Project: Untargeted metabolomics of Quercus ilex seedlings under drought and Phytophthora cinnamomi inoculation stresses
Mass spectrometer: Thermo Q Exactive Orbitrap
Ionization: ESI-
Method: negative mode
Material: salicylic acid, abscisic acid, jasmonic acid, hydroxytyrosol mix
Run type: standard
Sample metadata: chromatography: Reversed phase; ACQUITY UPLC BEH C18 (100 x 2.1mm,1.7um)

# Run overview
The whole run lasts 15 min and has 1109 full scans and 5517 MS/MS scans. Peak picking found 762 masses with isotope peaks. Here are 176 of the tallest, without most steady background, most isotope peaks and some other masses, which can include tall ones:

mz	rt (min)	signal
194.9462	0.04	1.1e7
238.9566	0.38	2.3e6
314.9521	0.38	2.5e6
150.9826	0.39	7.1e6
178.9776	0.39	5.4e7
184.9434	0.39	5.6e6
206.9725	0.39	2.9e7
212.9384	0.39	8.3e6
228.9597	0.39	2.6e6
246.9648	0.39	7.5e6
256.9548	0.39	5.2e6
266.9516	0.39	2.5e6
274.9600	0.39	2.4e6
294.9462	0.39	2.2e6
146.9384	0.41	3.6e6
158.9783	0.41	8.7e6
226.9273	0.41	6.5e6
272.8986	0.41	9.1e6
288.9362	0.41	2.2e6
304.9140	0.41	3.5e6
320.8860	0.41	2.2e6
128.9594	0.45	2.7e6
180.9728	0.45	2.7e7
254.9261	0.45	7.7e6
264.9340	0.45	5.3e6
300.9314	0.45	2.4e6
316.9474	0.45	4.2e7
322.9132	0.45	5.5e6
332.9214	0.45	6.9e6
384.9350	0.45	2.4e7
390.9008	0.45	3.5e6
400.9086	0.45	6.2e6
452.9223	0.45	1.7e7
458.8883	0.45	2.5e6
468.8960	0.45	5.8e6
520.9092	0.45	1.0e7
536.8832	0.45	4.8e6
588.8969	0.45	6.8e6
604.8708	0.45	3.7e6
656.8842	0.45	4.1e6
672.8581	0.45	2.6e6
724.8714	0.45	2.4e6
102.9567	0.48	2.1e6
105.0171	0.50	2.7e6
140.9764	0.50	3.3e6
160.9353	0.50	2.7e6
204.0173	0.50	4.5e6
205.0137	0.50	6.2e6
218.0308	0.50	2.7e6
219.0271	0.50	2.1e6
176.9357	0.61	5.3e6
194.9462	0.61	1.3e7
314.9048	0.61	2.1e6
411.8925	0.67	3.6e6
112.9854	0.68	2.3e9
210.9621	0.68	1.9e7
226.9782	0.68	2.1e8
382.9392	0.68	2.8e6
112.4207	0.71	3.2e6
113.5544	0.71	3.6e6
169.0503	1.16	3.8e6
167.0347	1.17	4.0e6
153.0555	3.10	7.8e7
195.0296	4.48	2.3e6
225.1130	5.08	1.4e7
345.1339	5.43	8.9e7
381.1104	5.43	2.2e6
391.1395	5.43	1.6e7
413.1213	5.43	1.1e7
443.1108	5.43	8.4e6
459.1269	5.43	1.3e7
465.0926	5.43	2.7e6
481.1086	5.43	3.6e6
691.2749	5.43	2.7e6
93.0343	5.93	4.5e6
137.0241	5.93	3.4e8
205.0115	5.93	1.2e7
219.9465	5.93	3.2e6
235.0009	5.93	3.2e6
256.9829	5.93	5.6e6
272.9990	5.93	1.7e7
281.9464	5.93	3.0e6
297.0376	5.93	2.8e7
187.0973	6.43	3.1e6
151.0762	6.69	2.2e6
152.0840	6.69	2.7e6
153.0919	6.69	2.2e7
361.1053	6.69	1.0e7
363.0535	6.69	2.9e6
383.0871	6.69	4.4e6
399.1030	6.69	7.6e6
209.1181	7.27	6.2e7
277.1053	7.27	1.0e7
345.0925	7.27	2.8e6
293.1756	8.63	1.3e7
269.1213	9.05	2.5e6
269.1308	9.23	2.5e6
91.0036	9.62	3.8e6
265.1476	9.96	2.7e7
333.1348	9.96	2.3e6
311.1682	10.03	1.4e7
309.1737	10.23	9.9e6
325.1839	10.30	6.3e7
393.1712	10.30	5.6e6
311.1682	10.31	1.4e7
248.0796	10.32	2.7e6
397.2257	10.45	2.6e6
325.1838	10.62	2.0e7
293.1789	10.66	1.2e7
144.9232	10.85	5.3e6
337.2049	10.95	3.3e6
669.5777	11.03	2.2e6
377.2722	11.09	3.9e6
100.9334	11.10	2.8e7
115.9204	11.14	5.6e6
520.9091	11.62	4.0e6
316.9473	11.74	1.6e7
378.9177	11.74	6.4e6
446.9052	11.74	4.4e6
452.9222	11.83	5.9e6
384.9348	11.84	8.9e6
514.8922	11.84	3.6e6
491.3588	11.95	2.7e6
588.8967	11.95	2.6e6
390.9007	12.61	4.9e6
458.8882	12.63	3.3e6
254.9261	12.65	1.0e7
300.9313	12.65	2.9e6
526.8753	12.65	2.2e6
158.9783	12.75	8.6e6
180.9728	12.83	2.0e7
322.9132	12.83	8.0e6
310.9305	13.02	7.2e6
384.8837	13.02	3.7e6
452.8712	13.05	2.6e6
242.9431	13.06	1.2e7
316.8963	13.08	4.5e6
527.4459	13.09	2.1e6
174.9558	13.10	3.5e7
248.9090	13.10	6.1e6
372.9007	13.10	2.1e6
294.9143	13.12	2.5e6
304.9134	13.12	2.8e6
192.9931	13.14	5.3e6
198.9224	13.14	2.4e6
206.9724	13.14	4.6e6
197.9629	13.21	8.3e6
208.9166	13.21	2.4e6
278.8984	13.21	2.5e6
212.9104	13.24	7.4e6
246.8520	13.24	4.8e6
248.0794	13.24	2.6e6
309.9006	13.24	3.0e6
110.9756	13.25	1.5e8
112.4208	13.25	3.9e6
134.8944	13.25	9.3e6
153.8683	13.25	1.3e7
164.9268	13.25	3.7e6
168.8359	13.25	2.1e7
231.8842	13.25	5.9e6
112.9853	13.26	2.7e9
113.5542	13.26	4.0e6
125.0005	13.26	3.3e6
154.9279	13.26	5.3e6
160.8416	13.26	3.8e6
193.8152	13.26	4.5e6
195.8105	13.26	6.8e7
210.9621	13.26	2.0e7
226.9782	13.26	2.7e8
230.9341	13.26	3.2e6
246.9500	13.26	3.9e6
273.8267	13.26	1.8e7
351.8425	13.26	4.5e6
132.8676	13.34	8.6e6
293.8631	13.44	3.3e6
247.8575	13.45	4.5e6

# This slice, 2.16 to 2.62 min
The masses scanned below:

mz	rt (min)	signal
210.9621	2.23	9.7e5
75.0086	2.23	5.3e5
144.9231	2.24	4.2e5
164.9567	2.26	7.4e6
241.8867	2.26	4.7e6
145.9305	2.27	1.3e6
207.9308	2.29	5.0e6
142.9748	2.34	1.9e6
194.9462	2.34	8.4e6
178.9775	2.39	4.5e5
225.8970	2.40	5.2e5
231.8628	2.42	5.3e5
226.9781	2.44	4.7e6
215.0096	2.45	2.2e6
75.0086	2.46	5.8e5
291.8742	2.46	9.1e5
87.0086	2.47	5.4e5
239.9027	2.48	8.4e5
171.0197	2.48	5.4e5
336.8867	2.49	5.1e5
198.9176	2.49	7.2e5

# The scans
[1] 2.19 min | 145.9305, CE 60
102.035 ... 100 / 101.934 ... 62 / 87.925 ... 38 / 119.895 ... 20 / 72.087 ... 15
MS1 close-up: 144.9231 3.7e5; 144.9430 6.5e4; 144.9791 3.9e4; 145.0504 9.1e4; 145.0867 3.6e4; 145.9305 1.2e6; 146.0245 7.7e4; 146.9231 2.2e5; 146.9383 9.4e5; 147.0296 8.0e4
Reads as inorganic or metal-containing ion. A better scan would help confirm this. (p = 0.78)

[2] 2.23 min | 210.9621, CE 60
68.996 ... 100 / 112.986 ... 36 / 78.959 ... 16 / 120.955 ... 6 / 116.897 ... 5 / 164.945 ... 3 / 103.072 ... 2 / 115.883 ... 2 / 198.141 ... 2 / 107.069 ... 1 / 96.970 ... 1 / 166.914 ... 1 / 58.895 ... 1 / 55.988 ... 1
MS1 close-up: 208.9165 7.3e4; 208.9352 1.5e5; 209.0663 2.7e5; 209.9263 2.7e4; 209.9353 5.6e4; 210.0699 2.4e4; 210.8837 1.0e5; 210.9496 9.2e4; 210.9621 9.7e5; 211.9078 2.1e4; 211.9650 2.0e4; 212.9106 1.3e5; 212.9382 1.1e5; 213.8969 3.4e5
Best ion formula, uncertain: C2H5NaO8P-. Another ion of the same compound would help confirm this. (p = 0.82).
Peaks: 68.996 = CH2NaO2- | 78.959 = O3P- | 112.986 = C2H2NaO4- loss of H3PO4

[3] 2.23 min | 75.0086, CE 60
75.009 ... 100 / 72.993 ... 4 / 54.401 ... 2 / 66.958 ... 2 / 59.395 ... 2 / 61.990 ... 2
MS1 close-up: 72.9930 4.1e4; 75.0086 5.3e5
Ion formula C2H3O3-; adduct and structure open.

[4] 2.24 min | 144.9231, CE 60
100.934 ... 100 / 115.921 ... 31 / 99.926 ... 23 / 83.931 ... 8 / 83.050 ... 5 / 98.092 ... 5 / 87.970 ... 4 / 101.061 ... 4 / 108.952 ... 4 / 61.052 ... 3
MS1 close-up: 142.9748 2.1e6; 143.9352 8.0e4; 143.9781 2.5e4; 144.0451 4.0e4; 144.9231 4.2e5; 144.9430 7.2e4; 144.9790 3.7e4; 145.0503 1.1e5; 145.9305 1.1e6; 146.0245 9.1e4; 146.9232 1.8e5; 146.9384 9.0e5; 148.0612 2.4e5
Reads as inorganic or metal-containing ion. (p = 0.80)

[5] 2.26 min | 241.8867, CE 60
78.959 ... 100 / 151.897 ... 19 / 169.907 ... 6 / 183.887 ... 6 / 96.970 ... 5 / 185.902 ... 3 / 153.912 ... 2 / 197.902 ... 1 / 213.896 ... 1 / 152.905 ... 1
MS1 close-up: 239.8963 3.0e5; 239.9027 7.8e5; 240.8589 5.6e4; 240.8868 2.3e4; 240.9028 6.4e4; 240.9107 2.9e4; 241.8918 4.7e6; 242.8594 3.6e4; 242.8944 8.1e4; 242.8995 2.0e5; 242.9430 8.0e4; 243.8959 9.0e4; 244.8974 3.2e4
Reads as inorganic or metal-containing ion. (p = 0.65)

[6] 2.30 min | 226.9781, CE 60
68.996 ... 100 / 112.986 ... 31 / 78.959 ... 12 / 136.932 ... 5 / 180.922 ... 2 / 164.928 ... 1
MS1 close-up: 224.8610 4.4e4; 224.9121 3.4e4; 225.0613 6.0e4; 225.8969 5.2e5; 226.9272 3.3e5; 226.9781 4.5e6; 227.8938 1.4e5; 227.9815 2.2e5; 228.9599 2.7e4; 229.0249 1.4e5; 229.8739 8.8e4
Ion formula C4HF6O4-; adduct and structure open. (p = 0.98). Likely class: Carboxylic acids and derivatives.
Peaks: 68.996 = CF3- | 112.986 = C2F3O2-

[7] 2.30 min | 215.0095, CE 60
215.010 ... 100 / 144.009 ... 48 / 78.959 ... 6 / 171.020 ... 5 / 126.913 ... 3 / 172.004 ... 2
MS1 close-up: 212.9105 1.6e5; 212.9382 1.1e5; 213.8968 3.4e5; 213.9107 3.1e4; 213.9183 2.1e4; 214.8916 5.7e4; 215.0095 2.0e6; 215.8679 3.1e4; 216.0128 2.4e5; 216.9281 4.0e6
C10H3N2O4-; most likely C10H4N2O4 as [M-H]-. No structure assigned. (p = 0.99).
Possible structures for C10H4N2O4 [M-H]- (probability): pyrrolo[3,4-f]isoindole-1,3,5,7-tetrone, O=c1[nH]c(=O)c2cc3c(=O)[nH]c(=O)c3cc12, p=0.49 | pyrrolo[3,4-e]isoindole-1,3,6,8-tetrone, O=c1[nH]c(=O)c2c1ccc1c(=O)[nH]c(=O)c12, p=0.11 | 3,5-diiminofuro[3,4-f][2]benzofuran-1,7-dione, N=c1oc(=O)c2cc3c(=O)oc(=N)c3cc12, p=0.04 | other, p=0.36

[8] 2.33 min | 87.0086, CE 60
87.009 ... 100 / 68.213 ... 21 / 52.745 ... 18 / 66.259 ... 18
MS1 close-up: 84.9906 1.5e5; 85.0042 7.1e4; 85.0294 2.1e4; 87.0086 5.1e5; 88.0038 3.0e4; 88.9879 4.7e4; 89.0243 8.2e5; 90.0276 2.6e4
Best ion formula, uncertain: C3H3O3-. Possibly formed in the source.

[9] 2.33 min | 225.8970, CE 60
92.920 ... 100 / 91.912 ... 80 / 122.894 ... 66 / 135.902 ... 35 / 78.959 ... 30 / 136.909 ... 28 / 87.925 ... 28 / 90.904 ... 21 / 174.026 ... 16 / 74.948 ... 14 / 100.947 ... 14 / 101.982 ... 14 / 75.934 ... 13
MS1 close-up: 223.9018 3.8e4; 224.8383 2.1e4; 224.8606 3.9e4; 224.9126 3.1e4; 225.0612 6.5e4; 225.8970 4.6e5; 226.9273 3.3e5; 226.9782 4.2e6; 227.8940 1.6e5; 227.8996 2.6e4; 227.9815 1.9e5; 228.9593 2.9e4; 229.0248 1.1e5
Reads as inorganic or metal-containing ion. (p = 0.80)

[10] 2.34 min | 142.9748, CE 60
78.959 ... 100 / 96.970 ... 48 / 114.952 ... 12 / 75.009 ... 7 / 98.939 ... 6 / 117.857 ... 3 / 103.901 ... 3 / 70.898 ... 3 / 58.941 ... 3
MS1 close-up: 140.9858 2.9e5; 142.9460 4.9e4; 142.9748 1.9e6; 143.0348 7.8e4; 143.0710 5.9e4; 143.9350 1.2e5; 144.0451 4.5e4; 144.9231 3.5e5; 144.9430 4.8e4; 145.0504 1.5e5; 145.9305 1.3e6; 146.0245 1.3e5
Best ion formula, uncertain: CH4O6P-. (p = 0.87).
Peaks: 78.959 = O3P- loss of CH2O2 + H2O | 96.970 = H2O4P- loss of CH2O2

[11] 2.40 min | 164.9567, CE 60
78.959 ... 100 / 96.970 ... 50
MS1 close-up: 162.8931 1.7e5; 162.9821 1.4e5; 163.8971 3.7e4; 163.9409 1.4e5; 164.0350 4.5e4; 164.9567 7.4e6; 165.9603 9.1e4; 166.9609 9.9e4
[M+Na-2H]- of CH5O6P; a weak lead is dihydroxymethyl dihydrogen phosphate, O=P(O)(O)OC(O)O or something close to it. Another ion of the same compound would help confirm this. (p = 0.51).
Peaks: 78.959 = O3P- loss of CH3NaO3 | 96.970 = H2O4P- loss of CHNaO2

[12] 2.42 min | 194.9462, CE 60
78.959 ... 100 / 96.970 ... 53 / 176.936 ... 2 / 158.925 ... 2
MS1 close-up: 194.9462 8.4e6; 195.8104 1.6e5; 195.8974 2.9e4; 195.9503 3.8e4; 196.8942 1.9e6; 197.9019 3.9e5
Reads as inorganic or metal-containing ion. (p = 0.80)

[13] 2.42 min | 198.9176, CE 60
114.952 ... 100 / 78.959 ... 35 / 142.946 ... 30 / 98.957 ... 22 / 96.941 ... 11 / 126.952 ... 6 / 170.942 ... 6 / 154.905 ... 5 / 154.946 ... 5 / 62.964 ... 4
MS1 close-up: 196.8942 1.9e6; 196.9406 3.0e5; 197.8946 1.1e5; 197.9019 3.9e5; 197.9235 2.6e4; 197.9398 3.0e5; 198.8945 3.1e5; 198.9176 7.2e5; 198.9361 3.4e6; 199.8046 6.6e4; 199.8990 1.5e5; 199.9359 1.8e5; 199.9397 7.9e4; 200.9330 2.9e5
Reads as inorganic or metal-containing ion. (p = 0.80) The spectrum may be mixed.

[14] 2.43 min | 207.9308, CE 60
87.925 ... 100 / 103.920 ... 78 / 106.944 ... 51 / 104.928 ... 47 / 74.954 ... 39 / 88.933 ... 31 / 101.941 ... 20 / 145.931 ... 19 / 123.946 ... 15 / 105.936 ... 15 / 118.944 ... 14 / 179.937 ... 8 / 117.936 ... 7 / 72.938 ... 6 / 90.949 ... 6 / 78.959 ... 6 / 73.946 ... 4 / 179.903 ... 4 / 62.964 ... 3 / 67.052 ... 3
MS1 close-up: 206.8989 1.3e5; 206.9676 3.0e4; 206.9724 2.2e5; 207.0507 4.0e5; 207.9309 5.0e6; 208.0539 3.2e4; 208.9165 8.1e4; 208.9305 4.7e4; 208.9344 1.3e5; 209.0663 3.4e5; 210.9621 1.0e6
Reads as inorganic or metal-containing ion. (p = 0.80)

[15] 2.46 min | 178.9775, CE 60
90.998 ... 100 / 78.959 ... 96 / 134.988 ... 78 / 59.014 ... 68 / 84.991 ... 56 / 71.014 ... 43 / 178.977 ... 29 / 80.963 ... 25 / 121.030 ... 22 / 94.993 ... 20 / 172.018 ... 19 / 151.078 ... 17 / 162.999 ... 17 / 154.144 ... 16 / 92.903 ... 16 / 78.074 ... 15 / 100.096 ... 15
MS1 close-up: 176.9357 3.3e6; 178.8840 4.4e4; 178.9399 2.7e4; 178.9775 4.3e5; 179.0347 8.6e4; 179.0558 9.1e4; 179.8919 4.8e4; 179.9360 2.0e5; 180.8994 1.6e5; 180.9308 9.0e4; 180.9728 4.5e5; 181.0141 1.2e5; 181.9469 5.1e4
Neutral losses: CO2 to 134.988. No confident formula. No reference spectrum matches.

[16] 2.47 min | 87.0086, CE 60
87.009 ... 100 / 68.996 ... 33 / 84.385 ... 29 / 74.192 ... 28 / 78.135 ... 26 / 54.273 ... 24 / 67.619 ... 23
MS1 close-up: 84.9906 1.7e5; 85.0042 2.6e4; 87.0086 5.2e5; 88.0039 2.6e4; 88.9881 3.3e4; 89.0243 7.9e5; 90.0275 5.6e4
Best ion formula, uncertain: C3H3O3-. A better scan would help confirm this.

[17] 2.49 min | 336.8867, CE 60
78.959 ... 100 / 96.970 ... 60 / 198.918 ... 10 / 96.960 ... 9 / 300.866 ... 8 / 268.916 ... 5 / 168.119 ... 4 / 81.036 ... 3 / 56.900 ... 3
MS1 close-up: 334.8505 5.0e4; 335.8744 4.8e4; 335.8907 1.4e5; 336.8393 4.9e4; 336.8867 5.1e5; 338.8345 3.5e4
Reads as inorganic or metal-containing ion. (p = 0.80)

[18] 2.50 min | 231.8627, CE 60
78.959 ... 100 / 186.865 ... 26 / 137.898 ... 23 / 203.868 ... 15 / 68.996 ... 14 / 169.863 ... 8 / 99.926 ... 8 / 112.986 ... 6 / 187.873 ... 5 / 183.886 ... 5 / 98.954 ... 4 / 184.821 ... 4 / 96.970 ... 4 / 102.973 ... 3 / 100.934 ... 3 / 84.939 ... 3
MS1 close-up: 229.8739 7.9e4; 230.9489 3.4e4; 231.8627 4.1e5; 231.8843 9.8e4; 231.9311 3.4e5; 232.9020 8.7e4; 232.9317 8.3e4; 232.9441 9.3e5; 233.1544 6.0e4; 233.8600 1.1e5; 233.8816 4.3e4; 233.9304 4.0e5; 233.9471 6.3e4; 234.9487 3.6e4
Reads as inorganic or metal-containing ion. (p = 0.80) The spectrum may be mixed.

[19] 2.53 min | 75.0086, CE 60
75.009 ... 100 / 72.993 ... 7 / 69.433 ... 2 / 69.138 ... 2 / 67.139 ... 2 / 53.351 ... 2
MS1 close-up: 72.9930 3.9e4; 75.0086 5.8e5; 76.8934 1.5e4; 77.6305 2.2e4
Ion formula C2H3O3-; adduct and structure open. A better scan would help confirm this.

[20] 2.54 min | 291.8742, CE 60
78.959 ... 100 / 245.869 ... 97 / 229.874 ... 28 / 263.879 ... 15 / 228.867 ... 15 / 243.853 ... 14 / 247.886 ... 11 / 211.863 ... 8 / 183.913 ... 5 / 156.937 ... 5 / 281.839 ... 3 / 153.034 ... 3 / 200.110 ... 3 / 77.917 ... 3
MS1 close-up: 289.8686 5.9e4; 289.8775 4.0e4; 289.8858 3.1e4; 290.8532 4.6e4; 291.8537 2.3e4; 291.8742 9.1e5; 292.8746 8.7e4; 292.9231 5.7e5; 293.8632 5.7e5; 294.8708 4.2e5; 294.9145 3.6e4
Reads as inorganic or metal-containing ion. (p = 0.80)

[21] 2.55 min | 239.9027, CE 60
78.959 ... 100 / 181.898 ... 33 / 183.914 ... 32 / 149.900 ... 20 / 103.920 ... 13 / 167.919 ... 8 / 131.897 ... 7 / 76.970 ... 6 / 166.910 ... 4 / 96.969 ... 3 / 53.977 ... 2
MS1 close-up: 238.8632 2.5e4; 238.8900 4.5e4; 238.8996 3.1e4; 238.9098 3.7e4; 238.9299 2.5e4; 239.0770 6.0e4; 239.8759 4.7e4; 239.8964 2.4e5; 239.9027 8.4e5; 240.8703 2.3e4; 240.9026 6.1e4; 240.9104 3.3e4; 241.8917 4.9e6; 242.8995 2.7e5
Reads as inorganic or metal-containing ion. (p = 0.80)

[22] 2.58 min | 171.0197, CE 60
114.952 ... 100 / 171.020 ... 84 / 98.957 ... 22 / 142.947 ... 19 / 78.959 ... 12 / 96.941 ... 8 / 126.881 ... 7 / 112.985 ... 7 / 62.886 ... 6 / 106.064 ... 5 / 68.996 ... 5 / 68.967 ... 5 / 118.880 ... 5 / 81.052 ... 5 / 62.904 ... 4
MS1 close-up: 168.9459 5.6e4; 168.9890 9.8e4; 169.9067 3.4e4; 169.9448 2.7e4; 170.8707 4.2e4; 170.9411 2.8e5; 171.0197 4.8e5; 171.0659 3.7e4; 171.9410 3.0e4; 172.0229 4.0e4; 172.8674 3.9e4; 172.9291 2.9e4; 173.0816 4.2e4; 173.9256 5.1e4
Ion formula C9H3N2O2-; adduct and structure open. Possibly formed in the source. Some main peaks are unassigned, so the spectrum may be mixed.

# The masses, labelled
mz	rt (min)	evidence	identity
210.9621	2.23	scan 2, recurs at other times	tentatively C2H5NaO8P- (perhaps background, or a peak's tail)
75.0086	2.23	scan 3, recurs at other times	probably C2H3O3- (perhaps background, or a peak's tail)
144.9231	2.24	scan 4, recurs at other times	probably an inorganic or metal-containing ion (perhaps background, or a peak's tail)
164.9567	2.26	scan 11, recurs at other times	tentatively dihydroxymethyl dihydrogen phosphate or an isomer, CH5O6P [M+Na-2H]- (perhaps background, or a peak's tail)
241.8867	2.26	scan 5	probably an inorganic or metal-containing ion
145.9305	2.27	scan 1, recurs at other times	probably an inorganic or metal-containing ion (perhaps background, or a peak's tail)
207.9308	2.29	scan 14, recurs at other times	probably an inorganic or metal-containing ion (perhaps background, or a peak's tail)
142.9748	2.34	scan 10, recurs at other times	tentatively CH4O6P- (perhaps background, or a peak's tail)
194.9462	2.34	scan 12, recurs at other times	probably an inorganic or metal-containing ion (perhaps background, or a peak's tail)
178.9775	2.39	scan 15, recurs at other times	not assigned (perhaps background, or a peak's tail)
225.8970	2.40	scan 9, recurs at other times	probably an inorganic or metal-containing ion (perhaps background, or a peak's tail)
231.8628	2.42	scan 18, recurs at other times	probably an inorganic or metal-containing ion (perhaps background, or a peak's tail)
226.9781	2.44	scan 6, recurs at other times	C4HF6O4- (perhaps background, or a peak's tail)
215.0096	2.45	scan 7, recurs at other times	probably C10H4N2O4 [M-H]- (perhaps background, or a peak's tail)
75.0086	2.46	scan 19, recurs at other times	probably C2H3O3- (perhaps background, or a peak's tail)
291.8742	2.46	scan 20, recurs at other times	probably an inorganic or metal-containing ion (perhaps background, or a peak's tail)
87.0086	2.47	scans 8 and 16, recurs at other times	tentatively C3H3O3- (perhaps background, or a peak's tail)
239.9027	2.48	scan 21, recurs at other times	probably an inorganic or metal-containing ion (perhaps background, or a peak's tail)
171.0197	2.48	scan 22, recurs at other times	probably C9H3N2O2- (the spectrum may be mixed) (perhaps background, or a peak's tail)
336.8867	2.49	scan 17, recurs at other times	probably an inorganic or metal-containing ion (perhaps background, or a peak's tail)
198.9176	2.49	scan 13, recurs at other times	probably an inorganic or metal-containing ion (perhaps background, or a peak's tail)